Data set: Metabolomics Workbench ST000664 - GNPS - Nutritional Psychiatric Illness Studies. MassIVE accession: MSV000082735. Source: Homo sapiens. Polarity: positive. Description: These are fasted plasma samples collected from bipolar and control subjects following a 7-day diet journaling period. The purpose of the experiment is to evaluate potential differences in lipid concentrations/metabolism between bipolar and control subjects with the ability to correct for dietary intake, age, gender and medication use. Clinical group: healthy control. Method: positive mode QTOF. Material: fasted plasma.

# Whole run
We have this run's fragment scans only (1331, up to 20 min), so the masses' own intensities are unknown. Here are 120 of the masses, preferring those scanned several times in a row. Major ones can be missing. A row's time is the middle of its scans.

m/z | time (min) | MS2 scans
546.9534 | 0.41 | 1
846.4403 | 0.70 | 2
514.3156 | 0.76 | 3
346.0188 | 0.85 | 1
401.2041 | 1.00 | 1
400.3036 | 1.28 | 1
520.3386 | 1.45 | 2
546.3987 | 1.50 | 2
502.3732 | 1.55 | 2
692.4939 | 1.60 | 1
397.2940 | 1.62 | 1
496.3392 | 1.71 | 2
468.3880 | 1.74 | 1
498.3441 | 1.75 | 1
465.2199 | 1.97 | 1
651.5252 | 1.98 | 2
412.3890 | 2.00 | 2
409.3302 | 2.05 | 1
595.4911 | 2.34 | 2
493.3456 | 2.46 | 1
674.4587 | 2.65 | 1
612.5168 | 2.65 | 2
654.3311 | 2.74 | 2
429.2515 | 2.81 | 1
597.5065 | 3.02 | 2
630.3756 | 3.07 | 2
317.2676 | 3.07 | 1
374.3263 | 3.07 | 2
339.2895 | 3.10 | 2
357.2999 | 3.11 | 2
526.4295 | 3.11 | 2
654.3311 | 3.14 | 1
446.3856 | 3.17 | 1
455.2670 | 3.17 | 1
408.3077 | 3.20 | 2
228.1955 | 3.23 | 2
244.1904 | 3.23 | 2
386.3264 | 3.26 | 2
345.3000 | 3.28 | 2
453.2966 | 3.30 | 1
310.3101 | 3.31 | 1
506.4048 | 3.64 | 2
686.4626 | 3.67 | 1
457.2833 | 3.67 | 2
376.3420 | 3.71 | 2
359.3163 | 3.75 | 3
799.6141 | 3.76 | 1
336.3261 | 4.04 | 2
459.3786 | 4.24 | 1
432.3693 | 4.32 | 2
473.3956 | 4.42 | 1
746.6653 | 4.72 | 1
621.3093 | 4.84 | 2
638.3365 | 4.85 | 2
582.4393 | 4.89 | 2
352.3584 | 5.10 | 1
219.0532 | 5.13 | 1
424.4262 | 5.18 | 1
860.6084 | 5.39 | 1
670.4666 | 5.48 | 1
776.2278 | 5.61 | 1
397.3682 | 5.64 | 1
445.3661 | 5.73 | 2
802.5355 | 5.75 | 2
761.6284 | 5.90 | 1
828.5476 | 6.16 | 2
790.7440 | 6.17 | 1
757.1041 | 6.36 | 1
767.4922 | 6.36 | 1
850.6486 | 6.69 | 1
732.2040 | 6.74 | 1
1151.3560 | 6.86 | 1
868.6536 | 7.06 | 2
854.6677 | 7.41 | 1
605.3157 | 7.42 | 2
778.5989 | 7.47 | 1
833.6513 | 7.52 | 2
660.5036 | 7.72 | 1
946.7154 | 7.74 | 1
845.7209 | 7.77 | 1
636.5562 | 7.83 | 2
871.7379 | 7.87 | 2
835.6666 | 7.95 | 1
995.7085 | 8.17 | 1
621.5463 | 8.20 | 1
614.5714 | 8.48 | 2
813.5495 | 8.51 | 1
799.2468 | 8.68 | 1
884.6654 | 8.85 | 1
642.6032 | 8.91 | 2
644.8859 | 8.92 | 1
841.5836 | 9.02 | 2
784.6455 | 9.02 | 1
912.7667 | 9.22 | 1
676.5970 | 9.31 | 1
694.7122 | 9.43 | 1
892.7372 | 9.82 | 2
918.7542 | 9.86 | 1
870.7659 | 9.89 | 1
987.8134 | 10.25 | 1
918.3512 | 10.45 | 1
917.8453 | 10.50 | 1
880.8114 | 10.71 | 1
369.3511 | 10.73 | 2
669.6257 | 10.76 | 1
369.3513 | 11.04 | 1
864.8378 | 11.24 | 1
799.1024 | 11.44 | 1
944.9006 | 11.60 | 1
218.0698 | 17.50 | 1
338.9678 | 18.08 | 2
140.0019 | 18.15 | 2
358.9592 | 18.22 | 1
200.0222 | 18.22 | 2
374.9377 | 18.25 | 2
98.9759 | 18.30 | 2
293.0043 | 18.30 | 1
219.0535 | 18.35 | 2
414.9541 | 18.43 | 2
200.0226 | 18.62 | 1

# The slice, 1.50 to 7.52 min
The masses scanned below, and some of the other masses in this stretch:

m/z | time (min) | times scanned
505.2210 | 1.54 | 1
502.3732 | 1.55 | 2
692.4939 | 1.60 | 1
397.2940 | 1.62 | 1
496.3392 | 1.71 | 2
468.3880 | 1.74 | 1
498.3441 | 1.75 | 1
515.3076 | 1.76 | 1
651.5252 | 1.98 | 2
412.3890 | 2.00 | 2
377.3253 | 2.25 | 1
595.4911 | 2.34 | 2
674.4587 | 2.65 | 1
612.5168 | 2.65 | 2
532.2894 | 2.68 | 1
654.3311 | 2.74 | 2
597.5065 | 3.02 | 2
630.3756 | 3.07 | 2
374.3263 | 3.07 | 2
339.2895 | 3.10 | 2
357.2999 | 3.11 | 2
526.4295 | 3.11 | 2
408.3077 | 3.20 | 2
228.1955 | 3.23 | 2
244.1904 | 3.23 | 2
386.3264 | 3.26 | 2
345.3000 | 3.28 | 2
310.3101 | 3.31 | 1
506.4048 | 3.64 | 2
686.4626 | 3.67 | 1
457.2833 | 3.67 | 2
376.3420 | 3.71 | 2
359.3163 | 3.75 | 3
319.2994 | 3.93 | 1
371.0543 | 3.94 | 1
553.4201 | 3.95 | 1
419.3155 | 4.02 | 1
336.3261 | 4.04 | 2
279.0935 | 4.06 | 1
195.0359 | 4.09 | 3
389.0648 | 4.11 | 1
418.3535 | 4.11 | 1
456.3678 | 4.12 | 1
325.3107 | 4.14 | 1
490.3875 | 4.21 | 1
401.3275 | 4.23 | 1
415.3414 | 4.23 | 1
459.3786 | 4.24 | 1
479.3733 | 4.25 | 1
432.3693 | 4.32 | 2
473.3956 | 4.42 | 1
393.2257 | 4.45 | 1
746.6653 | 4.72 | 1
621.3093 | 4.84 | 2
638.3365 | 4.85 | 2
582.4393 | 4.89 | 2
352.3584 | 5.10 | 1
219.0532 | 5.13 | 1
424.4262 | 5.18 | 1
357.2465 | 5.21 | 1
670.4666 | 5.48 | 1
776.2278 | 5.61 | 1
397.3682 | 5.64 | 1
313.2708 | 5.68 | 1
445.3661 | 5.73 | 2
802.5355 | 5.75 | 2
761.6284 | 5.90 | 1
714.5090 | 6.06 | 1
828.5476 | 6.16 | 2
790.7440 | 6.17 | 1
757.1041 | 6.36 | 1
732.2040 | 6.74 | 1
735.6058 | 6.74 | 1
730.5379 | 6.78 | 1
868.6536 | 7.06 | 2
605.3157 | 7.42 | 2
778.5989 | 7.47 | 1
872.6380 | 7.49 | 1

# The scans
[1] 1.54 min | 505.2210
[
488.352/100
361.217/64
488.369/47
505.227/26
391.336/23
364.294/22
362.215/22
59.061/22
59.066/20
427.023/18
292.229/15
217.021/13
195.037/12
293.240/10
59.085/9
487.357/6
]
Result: Low-mass fragments fit 59.085 C4H11+, 59.061 C2H7N2+.

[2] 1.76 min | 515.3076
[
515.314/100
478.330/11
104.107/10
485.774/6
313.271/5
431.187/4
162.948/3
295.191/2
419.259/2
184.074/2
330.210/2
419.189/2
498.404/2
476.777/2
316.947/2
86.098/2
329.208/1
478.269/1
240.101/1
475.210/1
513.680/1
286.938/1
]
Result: Low-mass fragments fit 104.107 C5H14NO+. Often a marker: 104.107 (choline); isomers are possible.

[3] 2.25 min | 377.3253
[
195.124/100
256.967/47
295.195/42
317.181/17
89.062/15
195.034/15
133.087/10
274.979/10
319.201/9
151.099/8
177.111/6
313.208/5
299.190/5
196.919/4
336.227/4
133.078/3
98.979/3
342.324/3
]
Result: Tentative composition C21H45O5+. This scan alone may not settle the call.

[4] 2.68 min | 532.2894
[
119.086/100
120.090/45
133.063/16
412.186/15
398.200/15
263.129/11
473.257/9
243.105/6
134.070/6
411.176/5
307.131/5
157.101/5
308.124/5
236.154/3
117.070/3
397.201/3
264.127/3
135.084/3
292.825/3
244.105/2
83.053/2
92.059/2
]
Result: Low-mass fragments fit 157.101 C12H13+, 119.086 C9H11+.

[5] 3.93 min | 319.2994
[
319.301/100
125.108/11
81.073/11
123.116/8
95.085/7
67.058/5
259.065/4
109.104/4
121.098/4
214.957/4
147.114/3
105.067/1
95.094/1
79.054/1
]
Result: Tentative composition C22H39O+. This scan alone may not settle the call.

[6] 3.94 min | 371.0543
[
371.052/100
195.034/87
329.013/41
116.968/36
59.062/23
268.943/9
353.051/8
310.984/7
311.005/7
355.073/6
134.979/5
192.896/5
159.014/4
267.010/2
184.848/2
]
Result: Likely metal adduct ion. (p = 0.78)

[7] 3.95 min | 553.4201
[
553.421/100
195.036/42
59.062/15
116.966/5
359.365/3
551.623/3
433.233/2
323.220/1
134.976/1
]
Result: Tentative composition C31H57N2O6+. This ion alone may not settle the call.

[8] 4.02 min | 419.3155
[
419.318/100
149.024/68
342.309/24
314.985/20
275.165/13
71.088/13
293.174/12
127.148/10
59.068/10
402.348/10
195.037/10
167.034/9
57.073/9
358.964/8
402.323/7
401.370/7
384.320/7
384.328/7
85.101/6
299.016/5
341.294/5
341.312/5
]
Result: Ion formula C26H43O4+; adduct and structure open.

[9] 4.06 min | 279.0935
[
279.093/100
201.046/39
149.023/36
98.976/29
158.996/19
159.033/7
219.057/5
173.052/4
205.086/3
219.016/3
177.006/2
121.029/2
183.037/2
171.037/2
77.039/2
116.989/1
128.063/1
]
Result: [M+H]+ of C18H15OP: Triphenylphosphine oxide, O=P(c1ccccc1)(c1ccccc1)c1ccccc1, or an isomer much like it.

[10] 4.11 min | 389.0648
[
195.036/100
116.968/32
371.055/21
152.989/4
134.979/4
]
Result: Possibly a dimer of the ion at 195.036. Mass differences fit H2O to 371.055.

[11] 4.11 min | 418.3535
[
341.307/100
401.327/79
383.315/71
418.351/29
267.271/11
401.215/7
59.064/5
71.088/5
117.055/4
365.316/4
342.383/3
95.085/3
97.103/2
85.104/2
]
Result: Likely formula C23H44O5 ([M+NH4]+, ion C23H48NO5+). (p = 0.97). Class: Glycerolipids.
Fragment ions: 117.055: C5H9O3+; 341.307: C21H41O3+ loss of C2H7NO2; 383.315: C23H43O4+ loss of H2O + NH3; 401.327: C23H45O5+ loss of NH3; 418.351: C23H48NO5+ precursor

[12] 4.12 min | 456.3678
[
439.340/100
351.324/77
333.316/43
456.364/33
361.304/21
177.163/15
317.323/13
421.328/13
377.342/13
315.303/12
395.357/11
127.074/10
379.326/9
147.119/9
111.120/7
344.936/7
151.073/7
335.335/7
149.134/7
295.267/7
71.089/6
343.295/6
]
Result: Tentative composition C26H50NO5+. This ion alone may not settle the call.

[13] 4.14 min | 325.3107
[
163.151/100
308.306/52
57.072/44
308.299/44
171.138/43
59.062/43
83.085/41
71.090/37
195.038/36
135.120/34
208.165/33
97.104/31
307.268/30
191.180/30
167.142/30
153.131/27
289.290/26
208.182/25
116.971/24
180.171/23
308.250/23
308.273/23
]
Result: Ion formula C21H41O2+; adduct and structure open. This scan alone may not settle the call.

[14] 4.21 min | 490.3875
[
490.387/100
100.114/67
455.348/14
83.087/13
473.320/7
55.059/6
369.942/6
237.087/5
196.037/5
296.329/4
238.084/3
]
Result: Tentative composition C30H52NO4+. This scan alone may not settle the call.

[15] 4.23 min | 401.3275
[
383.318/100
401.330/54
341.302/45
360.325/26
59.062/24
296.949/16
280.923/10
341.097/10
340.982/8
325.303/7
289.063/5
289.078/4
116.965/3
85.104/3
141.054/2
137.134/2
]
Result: Tentative composition C23H45O5+. This scan alone may not settle the call. (p = 0.77).
Fragment ions: 383.318: C23H43O4+ loss of H2O; 401.330: C23H45O5+ precursor

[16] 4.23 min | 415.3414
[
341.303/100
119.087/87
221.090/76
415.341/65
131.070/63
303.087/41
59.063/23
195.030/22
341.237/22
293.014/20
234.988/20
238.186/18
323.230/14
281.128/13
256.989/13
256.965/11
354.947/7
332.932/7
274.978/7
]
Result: Ion formula C24H47O5+; adduct and structure open. This scan alone may not settle the call.

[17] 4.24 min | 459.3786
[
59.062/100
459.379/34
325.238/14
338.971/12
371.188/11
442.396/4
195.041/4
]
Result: Tentative composition C25H51N2O5+. This ion alone may not settle the call. Some main peaks are unassigned, so the spectrum may be mixed.

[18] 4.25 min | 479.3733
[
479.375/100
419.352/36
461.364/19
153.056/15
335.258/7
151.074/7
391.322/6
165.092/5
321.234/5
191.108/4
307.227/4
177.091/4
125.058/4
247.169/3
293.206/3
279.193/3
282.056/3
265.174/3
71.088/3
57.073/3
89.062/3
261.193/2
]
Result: Likely formula C29H50O5 ([M+H]+, ion C29H51O5+). (p = 0.81).
Fragment ions: 153.056: C8H9O3+; 165.092: C10H13O2+; 177.091: C11H13O2+; 191.108: C12H15O2+; 247.169: C16H23O2+; 307.227: C19H31O3+; 335.258: C21H35O3+; 391.322: C25H43O3+ loss of C4H8O2; 419.352: C27H47O3+ loss of C2H4O2; 461.364: C29H49O4+ loss of H2O; 479.375: C29H51O5+ precursor

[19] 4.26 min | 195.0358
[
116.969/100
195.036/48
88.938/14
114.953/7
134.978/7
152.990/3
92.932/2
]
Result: Likely inorganic or metal-containing ion. (p = 0.80)

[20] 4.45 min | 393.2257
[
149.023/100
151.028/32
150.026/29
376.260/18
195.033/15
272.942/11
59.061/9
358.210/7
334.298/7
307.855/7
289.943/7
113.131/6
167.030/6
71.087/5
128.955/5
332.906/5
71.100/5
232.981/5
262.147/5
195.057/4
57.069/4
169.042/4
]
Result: Low-mass fragments fit 71.087 C5H11+, 59.061 C2H7N2+.

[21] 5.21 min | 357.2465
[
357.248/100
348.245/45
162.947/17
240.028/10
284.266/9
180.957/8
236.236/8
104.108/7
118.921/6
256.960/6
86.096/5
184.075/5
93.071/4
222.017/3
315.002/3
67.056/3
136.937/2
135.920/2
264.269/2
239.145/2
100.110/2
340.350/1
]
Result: Low-mass fragments fit 104.108 C5H14NO+, 93.071 C7H9+, 86.096 C5H12N+. Often a marker: 104.108 (choline); isomers are possible.

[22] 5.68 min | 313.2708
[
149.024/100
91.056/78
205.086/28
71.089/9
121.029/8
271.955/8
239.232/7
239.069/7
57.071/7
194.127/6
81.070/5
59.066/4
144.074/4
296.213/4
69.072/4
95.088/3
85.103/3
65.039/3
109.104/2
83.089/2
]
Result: Low-mass fragments fit 81.070 C6H9+, 57.071 C4H9+.

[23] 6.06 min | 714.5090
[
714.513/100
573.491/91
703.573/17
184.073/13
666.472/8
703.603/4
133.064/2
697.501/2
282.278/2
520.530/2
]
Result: Tentative composition C39H73NO8P+. (p = 0.80).
Fragment ions: 184.073: C5H15NO4P+; 573.491: C37H65O4+; 714.513: C39H73NO8P+ precursor

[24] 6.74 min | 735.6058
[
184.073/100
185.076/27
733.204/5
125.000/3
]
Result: Tentative composition C40H84N2O7P+. This scan alone may not settle the call. (p = 0.63).
Fragment ions: 184.073: C5H15NO4P+

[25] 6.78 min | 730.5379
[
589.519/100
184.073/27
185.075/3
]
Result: Tentative composition C40H77NO8P+. (p = 0.87). Class: Glycerophospholipids.
Fragment ions: 184.073: C5H15NO4P+; 589.519: C38H69O4+

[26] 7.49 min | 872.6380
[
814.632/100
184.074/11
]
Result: Tentative composition C50H90NNaO7P+. What was isolated is the M+2 isotope of that ion.

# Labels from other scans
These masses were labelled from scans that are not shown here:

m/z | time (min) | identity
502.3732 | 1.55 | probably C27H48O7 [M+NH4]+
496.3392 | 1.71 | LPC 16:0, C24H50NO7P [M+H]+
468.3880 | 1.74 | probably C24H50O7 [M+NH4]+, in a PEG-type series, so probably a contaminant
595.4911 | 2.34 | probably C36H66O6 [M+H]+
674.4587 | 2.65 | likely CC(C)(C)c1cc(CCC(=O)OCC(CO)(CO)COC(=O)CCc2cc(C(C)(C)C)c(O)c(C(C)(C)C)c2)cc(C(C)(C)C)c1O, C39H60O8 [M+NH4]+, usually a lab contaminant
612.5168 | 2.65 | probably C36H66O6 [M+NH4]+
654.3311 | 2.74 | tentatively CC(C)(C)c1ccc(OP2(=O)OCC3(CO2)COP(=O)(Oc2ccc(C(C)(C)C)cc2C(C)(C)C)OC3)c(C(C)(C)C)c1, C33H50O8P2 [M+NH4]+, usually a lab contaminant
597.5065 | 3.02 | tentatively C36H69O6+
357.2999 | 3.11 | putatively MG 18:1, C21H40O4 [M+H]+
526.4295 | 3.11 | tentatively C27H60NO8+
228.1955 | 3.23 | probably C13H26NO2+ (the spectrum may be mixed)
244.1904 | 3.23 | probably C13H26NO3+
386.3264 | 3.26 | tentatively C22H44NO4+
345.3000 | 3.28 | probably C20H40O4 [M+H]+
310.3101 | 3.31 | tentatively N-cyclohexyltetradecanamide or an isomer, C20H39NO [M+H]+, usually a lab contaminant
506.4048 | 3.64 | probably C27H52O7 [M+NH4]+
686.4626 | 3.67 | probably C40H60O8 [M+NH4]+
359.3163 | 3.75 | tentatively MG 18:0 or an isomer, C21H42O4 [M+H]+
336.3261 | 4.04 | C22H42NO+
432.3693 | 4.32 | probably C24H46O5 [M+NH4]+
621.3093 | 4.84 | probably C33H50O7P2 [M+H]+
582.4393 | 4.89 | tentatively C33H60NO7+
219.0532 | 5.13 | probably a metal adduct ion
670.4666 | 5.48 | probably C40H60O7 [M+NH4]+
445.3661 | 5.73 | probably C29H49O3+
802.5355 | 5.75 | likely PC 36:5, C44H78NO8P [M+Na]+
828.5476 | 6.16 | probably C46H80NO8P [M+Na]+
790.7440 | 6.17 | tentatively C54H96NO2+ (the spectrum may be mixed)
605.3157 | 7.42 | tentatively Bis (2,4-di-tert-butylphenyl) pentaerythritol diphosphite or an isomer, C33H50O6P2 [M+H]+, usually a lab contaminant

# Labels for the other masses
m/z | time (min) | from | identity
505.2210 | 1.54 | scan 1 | unknown
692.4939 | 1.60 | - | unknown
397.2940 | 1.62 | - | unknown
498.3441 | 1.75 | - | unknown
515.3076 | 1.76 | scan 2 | unknown
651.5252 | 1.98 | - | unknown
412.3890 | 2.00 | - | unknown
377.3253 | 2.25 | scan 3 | tentatively C21H45O5+
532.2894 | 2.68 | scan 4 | unknown
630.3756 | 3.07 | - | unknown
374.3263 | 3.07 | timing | probably [M+NH4]+ of the molecule that gives 357.2999 (putatively MG 18:1)
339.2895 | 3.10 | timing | probably [M+H-H2O]+ of the molecule that gives 357.2999 (putatively MG 18:1)
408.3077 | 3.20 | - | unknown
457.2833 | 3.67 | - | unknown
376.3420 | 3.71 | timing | probably [M+NH4]+ of the molecule that gives 359.3163 (tentatively MG 18:0 or an isomer)
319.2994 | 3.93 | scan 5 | tentatively C22H39O+
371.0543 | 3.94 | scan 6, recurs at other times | probably a metal adduct ion (perhaps background, or a peak's tail)
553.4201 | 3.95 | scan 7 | tentatively C31H57N2O6+
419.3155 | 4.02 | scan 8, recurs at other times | probably C26H43O4+ (perhaps background, or a peak's tail)
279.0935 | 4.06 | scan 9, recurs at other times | likely Triphenylphosphine oxide or an isomer, C18H15OP [M+H]+, usually a lab contaminant (perhaps background, or a peak's tail)
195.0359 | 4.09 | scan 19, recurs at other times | probably an inorganic or metal-containing ion (perhaps background, or a peak's tail)
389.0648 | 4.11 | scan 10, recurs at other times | unknown (perhaps background, or a peak's tail)
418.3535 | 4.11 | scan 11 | probably C23H44O5 [M+NH4]+
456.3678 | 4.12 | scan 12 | tentatively C26H50NO5+
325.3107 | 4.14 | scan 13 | probably C21H41O2+
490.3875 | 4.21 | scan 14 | tentatively C30H52NO4+
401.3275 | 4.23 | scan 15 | tentatively C23H45O5+
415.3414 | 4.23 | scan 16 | probably C24H47O5+, in a PEG-type series, so probably a contaminant
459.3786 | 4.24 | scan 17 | tentatively C25H51N2O5+ (the spectrum may be mixed)
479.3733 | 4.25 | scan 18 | probably C29H50O5 [M+H]+
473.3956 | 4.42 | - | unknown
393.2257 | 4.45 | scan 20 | unknown
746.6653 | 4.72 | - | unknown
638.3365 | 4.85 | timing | probably [M+NH4]+ of the molecule that gives 621.3093 (C33H50O7P2)
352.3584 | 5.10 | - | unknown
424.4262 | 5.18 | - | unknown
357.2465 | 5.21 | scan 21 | unknown
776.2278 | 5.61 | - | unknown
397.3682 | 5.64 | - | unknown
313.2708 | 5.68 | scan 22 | unknown
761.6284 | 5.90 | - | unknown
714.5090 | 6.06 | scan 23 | tentatively C39H73NO8P+
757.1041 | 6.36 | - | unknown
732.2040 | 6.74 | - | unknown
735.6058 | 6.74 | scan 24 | tentatively C40H84N2O7P+
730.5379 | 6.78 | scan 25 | tentatively C40H77NO8P+
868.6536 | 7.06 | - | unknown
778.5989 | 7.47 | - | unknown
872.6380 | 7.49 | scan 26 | perhaps an isotope peak of C50H90NNaO7P+

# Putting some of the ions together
- At 3.11 min, 3 masses probably come from one molecule, putatively MG 18:1 (C21H40O4): 357.2999 [M+H]+, 374.3263 [M+NH4]+ and 339.2895 [M+H-H2O]+.
- At 3.75 min, 2 masses probably come from one molecule, tentatively MG 18:0 or an isomer (C21H42O4): 359.3163 [M+H]+ and 376.3420 [M+NH4]+.
- At 4.84 min, 2 masses probably come from one molecule, C33H50O7P2: 621.3093 [M+H]+ and 638.3365 [M+NH4]+.